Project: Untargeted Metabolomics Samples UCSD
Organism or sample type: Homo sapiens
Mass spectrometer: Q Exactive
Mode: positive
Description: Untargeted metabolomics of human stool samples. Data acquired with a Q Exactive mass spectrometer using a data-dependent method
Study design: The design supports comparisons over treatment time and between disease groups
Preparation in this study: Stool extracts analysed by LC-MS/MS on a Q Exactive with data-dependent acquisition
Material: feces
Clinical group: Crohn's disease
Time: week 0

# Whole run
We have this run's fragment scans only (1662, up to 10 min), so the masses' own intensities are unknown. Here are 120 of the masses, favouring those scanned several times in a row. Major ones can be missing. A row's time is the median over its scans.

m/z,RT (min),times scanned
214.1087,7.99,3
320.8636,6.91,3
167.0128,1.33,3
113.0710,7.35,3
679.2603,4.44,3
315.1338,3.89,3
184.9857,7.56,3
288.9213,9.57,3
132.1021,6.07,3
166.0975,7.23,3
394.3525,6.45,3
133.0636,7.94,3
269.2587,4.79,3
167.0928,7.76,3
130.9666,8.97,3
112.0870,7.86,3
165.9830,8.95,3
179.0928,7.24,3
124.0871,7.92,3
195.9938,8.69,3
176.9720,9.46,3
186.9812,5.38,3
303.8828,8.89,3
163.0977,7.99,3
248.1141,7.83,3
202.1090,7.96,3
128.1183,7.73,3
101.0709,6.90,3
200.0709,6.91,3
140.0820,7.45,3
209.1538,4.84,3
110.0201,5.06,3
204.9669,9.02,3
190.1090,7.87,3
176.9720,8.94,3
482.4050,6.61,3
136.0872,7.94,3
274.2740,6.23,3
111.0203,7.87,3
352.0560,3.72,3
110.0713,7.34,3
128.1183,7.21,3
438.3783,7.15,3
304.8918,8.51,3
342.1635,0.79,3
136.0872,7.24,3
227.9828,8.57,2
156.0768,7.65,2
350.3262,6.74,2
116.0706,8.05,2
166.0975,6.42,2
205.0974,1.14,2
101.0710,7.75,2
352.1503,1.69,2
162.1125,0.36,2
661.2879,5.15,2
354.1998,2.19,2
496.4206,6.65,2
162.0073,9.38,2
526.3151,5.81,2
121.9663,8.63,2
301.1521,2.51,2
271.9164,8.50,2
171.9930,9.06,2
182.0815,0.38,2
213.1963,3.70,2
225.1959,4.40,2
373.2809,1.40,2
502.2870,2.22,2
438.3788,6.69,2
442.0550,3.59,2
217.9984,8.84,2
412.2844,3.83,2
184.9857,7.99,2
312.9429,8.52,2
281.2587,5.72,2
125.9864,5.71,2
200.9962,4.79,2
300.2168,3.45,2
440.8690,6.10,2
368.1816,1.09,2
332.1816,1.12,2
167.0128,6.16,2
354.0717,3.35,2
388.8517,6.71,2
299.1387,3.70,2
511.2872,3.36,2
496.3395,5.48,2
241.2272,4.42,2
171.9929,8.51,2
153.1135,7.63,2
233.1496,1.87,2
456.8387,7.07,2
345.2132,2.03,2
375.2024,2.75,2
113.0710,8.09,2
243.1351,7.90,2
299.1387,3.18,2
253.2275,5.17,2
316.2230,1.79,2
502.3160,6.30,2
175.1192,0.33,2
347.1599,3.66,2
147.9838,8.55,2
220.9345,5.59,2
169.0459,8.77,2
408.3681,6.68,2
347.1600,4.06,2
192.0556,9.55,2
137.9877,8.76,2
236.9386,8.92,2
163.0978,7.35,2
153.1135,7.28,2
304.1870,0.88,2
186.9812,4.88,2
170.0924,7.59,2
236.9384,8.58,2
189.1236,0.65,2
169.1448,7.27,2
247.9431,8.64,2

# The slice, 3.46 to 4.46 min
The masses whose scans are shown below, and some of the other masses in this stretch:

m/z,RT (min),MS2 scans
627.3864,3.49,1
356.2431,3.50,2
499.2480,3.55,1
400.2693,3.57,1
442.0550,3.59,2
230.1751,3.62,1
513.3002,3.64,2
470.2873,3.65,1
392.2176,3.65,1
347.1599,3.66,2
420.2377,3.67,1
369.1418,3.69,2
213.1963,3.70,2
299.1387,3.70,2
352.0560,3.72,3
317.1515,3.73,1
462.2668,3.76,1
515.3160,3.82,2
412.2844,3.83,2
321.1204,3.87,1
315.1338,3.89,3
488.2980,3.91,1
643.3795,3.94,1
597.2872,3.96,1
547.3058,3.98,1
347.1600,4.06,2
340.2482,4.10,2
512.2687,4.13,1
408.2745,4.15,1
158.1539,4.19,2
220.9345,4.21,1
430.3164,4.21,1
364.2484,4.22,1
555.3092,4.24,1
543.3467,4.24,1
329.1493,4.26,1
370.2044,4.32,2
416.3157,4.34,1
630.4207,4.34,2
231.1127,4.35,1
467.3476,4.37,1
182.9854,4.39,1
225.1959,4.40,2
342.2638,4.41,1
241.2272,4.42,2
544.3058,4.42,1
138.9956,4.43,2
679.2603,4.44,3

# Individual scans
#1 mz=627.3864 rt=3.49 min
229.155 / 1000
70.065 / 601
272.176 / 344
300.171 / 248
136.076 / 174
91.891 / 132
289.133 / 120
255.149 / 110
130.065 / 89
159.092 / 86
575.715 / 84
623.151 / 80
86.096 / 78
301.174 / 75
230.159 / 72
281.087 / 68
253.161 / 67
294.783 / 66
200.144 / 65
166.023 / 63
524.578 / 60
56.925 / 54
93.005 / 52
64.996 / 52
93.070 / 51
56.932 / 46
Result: Likely formula C33H50N6O6 ([M+H]+, ion C33H51N6O6+). Likely class: Polypeptides.
Peak formulas, by exact mass: 70.065 = C4H8N+ | 86.096 = C5H12N+ | 93.070 = C7H9+ | 130.065 = C9H8N+ | 136.076 = C8H10NO+ | 159.092 = C10H11N2+ | 200.144 = C14H18N+ | 229.155 = C11H21N2O3+ | 253.161 = C7H21N6O4+ | 255.149 = C16H19N2O+ | 272.176 = C16H22N3O+ | 289.133 = C19H17N2O+ | 300.171 = C17H22N3O2+

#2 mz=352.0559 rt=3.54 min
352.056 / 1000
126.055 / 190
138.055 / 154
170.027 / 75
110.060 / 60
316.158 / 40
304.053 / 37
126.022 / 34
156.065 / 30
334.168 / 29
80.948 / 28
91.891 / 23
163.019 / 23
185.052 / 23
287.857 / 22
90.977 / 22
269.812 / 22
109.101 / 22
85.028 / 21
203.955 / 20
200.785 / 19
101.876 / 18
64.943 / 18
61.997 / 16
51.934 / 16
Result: Precursor ion composition C15H12F2N3O3S+; no structure assigned.
Peak formulas, by exact mass: 85.028 = C4H5O2+ | 110.060 = C6H8NO+ | 126.055 = C6H8NO2+ | 170.027 = C7H8NO2S+ | 185.052 = C8H7F2N2O+ | 304.053 = C14H8F2N3O3+ | 352.056 = C15H12F2N3O3S+ (precursor)

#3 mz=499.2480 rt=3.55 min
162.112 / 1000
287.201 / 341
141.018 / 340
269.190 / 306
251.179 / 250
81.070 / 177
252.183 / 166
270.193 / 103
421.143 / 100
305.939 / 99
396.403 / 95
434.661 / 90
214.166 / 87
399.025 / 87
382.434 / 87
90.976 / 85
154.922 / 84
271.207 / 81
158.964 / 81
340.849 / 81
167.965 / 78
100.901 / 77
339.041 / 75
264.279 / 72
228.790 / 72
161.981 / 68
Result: Ion formula probably C27H40NaO5S+. This ion alone may not settle the call.
Peak formulas, by exact mass: 81.070 = C6H9+ | 141.018 = C6H5O4+ | 251.179 = C19H23+ | 269.190 = C19H25O+ | 271.207 = C19H27O+ | 287.201 = C19H27O2+

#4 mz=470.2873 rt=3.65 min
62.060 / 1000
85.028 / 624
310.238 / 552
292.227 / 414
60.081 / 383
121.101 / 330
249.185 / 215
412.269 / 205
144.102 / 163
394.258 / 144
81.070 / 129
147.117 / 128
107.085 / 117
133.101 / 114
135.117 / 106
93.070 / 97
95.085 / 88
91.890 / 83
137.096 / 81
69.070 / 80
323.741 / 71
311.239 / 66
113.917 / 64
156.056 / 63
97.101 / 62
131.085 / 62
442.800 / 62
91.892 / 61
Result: Ion formula C26H41NNaO5+; adduct and structure open. This ion alone may not settle the call.
Peak formulas, by exact mass: 60.081 = C3H10N+ | 62.060 = C2H8NO+ | 69.070 = C5H9+ | 81.070 = C6H9+ | 85.028 = C4H5O2+ | 93.070 = C7H9+ | 95.085 = C7H11+ | 97.101 = C7H13+ | 107.085 = C8H11+ | 121.101 = C9H13+ | 131.085 = C10H11+ | 133.101 = C10H13+ | 135.117 = C10H15+ | 137.096 = C9H13O+ | 144.102 = C7H14NO2+ | 147.117 = C11H15+ | 249.185 = C16H25O2+ | 292.227 = C18H30NO2+ | 310.238 = C18H32NO3+ | 394.258 = C22H36NO5+

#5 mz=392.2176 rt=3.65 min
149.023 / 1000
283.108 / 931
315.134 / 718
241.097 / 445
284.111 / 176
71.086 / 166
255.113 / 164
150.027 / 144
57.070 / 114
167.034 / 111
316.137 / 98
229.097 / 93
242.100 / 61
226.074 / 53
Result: Ion formula probably C20H30N3O5+. The call may need more than this one scan.
Structure candidates for C20H29N3O5 [M+H]+, most likely first: Pro-Ile-Tyr, CCC(C)C(NC(=O)C1CCCN1)C(=O)NC(Cc1ccc(O)cc1)C(=O)O: 18% | Pro-Leu-Tyr, CC(C)CC(NC(=O)C1CCCN1)C(=O)NC(Cc1ccc(O)cc1)C(=O)O: 4% | something else: 78%
Peak formulas, by exact mass: 57.070 = C4H9+ | 71.086 = C5H11+ | 149.023 = C8H5O3+ | 167.034 = C8H7O4+ | 229.097 = C13H13N2O2+ | 315.134 = C17H19N2O4+

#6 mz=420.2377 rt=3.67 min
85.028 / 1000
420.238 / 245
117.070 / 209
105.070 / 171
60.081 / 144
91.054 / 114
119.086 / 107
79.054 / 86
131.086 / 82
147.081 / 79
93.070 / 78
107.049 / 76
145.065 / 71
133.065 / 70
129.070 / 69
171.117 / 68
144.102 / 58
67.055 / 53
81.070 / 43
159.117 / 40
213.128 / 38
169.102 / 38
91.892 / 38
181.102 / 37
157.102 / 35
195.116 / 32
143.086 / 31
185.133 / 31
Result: A weak lead: CAR 16:6;O2, C23H33NO6, [M+H]+.
Peak formulas, by exact mass: 60.081 = C3H10N+ | 67.055 = C5H7+ | 79.054 = C6H7+ | 81.070 = C6H9+ | 85.028 = C4H5O2+ | 91.054 = C7H7+ | 93.070 = C7H9+ | 105.070 = C8H9+ | 107.049 = C7H7O+ | 117.070 = C9H9+ | 119.086 = C9H11+ | 129.070 = C10H9+ | 131.086 = C10H11+ | 133.065 = C9H9O+ | 144.102 = C7H14NO2+ | 145.065 = C10H9O+ | 147.081 = C10H11O+ | 159.117 = C12H15+ | 171.117 = C13H15+ | 420.238 = C23H34NO6+ (precursor)

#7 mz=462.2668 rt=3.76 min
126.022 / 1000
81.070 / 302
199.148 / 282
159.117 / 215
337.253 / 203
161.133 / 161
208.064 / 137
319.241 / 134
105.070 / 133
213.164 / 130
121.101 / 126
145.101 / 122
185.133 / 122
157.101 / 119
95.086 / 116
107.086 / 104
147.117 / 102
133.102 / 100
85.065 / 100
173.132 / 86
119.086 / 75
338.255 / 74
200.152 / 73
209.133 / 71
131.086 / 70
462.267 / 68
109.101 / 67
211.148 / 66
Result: Ion formula probably C26H40NO4S+.
Peak formulas, by exact mass: 81.070 = C6H9+ | 85.065 = C5H9O+ | 95.086 = C7H11+ | 105.070 = C8H9+ | 107.086 = C8H11+ | 109.101 = C8H13+ | 119.086 = C9H11+ | 121.101 = C9H13+ | 126.022 = C2H8NO3S+ | 131.086 = C10H11+ | 133.102 = C10H13+ | 145.101 = C11H13+ | 147.117 = C11H15+ | 157.101 = C12H13+ | 159.117 = C12H15+ | 161.133 = C12H17+ | 173.132 = C13H17+ | 185.133 = C14H17+ | 199.148 = C15H19+ | 208.064 = C7H14NO4S+ | 209.133 = C16H17+ | 211.148 = C16H19+ | 213.164 = C16H21+ | 319.241 = C24H31+ | 337.253 = C24H33O+ | 462.267 = C26H40NO4S+ (precursor)

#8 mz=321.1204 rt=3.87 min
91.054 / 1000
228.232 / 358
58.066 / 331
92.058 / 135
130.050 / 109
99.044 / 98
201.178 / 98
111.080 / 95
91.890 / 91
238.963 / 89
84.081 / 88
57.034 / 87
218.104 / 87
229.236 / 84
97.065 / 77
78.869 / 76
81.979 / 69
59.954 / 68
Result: Ion formula probably C17H18N2NaO3+. This ion alone may not settle the call.
Peak formulas, by exact mass: 57.034 = C3H5O+ | 58.066 = C3H8N+ | 84.081 = C5H10N+ | 91.054 = C7H7+ | 97.065 = C6H9O+ | 99.044 = C5H7O2+ | 111.080 = C7H11O+ | 130.050 = C5H8NO3+

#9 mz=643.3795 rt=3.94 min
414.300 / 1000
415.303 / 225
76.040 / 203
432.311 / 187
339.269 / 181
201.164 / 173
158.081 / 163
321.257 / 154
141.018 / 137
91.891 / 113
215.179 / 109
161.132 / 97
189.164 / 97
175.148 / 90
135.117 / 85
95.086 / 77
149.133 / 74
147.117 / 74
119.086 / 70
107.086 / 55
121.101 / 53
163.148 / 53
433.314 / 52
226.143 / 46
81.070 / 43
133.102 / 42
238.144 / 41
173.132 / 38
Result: Likely formula C32H51NO11 ([M+NH4]+, ion C32H55N2O11+). Likely class: Steroids and steroid derivatives.
Peak formulas, by exact mass: 76.040 = C2H6NO2+ | 81.070 = C6H9+ | 95.086 = C7H11+ | 107.086 = C8H11+ | 119.086 = C9H11+ | 121.101 = C9H13+ | 133.102 = C10H13+ | 135.117 = C10H15+ | 141.018 = C6H5O4+ | 147.117 = C11H15+ | 149.133 = C11H17+ | 158.081 = C7H12NO3+ | 161.132 = C12H17+ | 163.148 = C12H19+ | 175.148 = C13H19+ | 189.164 = C14H21+ | 201.164 = C15H21+ | 215.179 = C16H23+ | 226.143 = C12H20NO3+ | 238.144 = C13H20NO3+ | 321.257 = C24H33+ | 339.269 = C24H35O+ | 414.300 = C26H40NO3+ | 432.311 = C26H42NO4+

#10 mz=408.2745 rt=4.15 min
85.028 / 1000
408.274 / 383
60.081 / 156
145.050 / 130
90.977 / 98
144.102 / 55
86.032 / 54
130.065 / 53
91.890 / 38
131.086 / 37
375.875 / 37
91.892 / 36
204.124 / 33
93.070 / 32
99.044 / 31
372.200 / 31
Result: acylcarnitine; CAR 16:4;O; C23H37NO5; [M+H]+.
Peak formulas, by exact mass: 60.081 = C3H10N+ | 85.028 = C4H5O2+ | 130.065 = C9H8N+ | 144.102 = C7H14NO2+ | 145.050 = C6H9O4+ | 408.274 = C23H38NO5+ (precursor)

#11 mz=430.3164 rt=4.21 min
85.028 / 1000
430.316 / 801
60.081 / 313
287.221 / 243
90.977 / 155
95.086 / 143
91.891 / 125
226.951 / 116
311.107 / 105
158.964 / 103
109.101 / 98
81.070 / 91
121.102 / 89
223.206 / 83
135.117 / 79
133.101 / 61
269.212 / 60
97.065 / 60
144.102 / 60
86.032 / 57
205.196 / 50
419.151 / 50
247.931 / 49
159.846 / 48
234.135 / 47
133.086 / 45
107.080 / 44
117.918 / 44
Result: acylcarnitine; CAR 16:1;O2; C23H43NO6; [M+H]+.
Peak formulas, by exact mass: 60.081 = C3H10N+ | 81.070 = C6H9+ | 85.028 = C4H5O2+ | 95.086 = C7H11+ | 97.065 = C6H9O+ | 109.101 = C8H13+ | 121.102 = C9H13+ | 133.101 = C10H13+ | 135.117 = C10H15+ | 144.102 = C7H14NO2+ | 205.196 = C15H25+ | 223.206 = C15H27O+ | 269.212 = C16H29O3+ | 287.221 = C16H31O4+ | 430.316 = C23H44NO6+ (precursor)

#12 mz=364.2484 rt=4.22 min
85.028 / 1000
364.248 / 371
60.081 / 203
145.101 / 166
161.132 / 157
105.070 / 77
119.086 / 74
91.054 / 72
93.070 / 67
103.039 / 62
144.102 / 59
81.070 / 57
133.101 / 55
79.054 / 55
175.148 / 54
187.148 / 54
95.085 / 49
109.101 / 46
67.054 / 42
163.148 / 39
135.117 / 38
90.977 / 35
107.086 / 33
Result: Ion formula C21H34NO4+; adduct and structure open. Likely class: Fatty Acyls.
Peak formulas, by exact mass: 60.081 = C3H10N+ | 67.054 = C5H7+ | 79.054 = C6H7+ | 81.070 = C6H9+ | 85.028 = C4H5O2+ | 91.054 = C7H7+ | 93.070 = C7H9+ | 95.085 = C7H11+ | 103.039 = C4H7O3+ | 105.070 = C8H9+ | 109.101 = C8H13+ | 119.086 = C9H11+ | 133.101 = C10H13+ | 144.102 = C7H14NO2+ | 145.101 = C11H13+ | 161.132 = C12H17+ | 175.148 = C13H19+ | 187.148 = C14H19+ | 364.248 = C21H34NO4+ (precursor)

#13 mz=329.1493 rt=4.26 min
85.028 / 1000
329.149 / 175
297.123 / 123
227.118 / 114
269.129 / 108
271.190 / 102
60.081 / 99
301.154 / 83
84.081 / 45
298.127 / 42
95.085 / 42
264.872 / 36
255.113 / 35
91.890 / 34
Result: Ion formula probably C18H21N2O4+.
Peak formulas, by exact mass: 60.081 = C3H10N+ | 84.081 = C5H10N+ | 85.028 = C4H5O2+ | 95.085 = C7H11+ | 227.118 = C14H15N2O+ | 269.129 = C16H17N2O2+ | 297.123 = C17H17N2O3+ | 301.154 = C17H21N2O3+ | 329.149 = C18H21N2O4+ (precursor)

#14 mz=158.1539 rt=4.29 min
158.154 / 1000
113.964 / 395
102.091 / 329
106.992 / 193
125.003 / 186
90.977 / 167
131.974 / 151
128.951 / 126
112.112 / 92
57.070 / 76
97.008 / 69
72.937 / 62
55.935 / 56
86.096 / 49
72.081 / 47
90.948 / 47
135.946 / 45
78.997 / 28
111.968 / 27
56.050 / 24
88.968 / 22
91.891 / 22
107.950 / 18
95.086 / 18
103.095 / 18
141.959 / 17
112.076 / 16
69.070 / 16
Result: Ion formula C9H20NO+; adduct and structure open.

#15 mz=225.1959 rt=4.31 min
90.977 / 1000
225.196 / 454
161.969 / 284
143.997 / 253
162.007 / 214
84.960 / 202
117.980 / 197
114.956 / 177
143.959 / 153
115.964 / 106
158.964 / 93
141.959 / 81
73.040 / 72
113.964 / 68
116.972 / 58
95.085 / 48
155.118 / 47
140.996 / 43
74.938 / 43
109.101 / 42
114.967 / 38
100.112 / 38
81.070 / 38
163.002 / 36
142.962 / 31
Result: Ion formula probably C13H25N2O+. The call may need more than this one scan. Some main peaks are unassigned, so the spectrum may be mixed.

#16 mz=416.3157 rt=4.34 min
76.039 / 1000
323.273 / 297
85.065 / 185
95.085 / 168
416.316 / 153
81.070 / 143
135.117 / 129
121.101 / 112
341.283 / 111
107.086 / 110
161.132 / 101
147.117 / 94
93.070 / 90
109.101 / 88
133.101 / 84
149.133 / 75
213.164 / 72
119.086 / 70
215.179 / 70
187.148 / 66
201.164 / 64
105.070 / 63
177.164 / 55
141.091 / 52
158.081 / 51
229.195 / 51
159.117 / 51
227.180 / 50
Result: Ion formula C26H42NO3+; adduct and structure open. Likely class: Steroids and steroid derivatives.
Peak formulas, by exact mass: 76.039 = C2H6NO2+ | 81.070 = C6H9+ | 85.065 = C5H9O+ | 93.070 = C7H9+ | 95.085 = C7H11+ | 105.070 = C8H9+ | 107.086 = C8H11+ | 109.101 = C8H13+ | 119.086 = C9H11+ | 121.101 = C9H13+ | 133.101 = C10H13+ | 135.117 = C10H15+ | 141.091 = C8H13O2+ | 147.117 = C11H15+ | 149.133 = C11H17+ | 158.081 = C7H12NO3+ | 159.117 = C12H15+ | 161.132 = C12H17+ | 177.164 = C13H21+ | 187.148 = C14H19+ | 201.164 = C15H21+ | 213.164 = C16H21+ | 215.179 = C16H23+ | 227.180 = C17H23+ | 229.195 = C17H25+ | 323.273 = C24H35+ | 341.283 = C24H37O+ | 416.316 = C26H42NO3+ (precursor)

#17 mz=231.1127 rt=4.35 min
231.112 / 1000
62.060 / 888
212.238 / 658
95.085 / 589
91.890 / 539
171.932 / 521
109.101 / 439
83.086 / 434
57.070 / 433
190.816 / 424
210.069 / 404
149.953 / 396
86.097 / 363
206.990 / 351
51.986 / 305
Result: Likely formula C13H14N2O2 ([M+H]+, ion C13H15N2O2+).

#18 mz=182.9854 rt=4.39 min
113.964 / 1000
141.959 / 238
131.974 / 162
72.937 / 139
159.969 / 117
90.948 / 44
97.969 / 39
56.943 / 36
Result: Reads as inorganic or metal-containing ion.

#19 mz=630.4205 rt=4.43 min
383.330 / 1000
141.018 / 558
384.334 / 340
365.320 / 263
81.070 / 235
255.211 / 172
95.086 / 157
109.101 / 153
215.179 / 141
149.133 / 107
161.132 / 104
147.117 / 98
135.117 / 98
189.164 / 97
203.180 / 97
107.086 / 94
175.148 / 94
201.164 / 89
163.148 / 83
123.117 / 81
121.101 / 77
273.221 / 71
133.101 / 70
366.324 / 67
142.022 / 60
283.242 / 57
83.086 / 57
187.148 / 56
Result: Likely formula C33H56O10 ([M+NH4]+, ion C33H60NO10+). Likely class: Steroids and steroid derivatives.
Peak formulas, by exact mass: 81.070 = C6H9+ | 83.086 = C6H11+ | 95.086 = C7H11+ | 107.086 = C8H11+ | 109.101 = C8H13+ | 121.101 = C9H13+ | 123.117 = C9H15+ | 133.101 = C10H13+ | 135.117 = C10H15+ | 141.018 = C6H5O4+ | 147.117 = C11H15+ | 149.133 = C11H17+ | 161.132 = C12H17+ | 163.148 = C12H19+ | 175.148 = C13H19+ | 187.148 = C14H19+ | 189.164 = C14H21+ | 201.164 = C15H21+ | 203.180 = C15H23+ | 215.179 = C16H23+ | 255.211 = C19H27+ | 273.221 = C19H29O+ | 283.242 = C21H31+

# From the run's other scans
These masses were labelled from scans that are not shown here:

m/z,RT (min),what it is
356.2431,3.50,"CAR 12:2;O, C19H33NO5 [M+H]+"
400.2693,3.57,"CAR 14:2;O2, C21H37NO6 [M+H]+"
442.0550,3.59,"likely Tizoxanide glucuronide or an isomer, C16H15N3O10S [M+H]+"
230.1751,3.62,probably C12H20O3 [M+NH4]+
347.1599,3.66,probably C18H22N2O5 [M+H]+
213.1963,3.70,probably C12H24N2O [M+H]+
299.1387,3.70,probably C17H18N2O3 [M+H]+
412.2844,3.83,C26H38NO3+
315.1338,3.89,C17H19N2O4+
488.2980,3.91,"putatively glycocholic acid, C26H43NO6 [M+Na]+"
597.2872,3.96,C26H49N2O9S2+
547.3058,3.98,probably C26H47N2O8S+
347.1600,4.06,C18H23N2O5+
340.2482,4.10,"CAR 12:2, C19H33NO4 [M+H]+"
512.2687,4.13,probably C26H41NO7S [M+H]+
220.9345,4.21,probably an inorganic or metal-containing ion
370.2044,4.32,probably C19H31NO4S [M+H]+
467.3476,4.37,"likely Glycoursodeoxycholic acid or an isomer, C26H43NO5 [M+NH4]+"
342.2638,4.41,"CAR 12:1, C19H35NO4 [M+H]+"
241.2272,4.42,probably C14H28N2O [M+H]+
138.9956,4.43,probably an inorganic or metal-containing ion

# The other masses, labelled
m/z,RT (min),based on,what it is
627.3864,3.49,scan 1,probably C33H50N6O6 [M+H]+
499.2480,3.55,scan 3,tentatively C27H40NaO5S+
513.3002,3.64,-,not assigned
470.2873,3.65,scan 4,probably C26H41NNaO5+
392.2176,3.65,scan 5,tentatively C20H30N3O5+
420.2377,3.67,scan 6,"tentatively CAR 16:6;O2, C23H33NO6 [M+H]+"
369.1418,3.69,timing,probably [M+Na]+ of the molecule that gives 347.1599 (C18H22N2O5)
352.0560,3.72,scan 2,C15H12F2N3O3S+
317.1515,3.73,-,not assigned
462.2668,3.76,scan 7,tentatively C26H40NO4S+
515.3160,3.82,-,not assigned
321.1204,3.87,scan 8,tentatively C17H18N2NaO3+
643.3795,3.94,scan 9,probably C32H51NO11 [M+NH4]+
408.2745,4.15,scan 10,"CAR 16:4;O, C23H37NO5 [M+H]+"
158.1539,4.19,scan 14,probably C9H20NO+
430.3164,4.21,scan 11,"CAR 16:1;O2, C23H43NO6 [M+H]+"
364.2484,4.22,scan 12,C21H34NO4+
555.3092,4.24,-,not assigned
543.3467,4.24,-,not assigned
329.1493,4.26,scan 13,tentatively C18H21N2O4+
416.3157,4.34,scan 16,C26H42NO3+
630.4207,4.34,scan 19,probably C33H56O10 [M+NH4]+
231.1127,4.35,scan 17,probably C13H14N2O2 [M+H]+
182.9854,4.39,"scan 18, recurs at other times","probably an inorganic or metal-containing ion (perhaps background, or a peak's tail)"
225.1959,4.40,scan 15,tentatively C13H25N2O+ (the spectrum may be mixed)
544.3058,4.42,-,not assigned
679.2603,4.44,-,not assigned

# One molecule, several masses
- At 3.66 min, 2 masses probably come from one molecule, C18H22N2O5: 347.1599 [M+H]+ and 369.1418 [M+Na]+.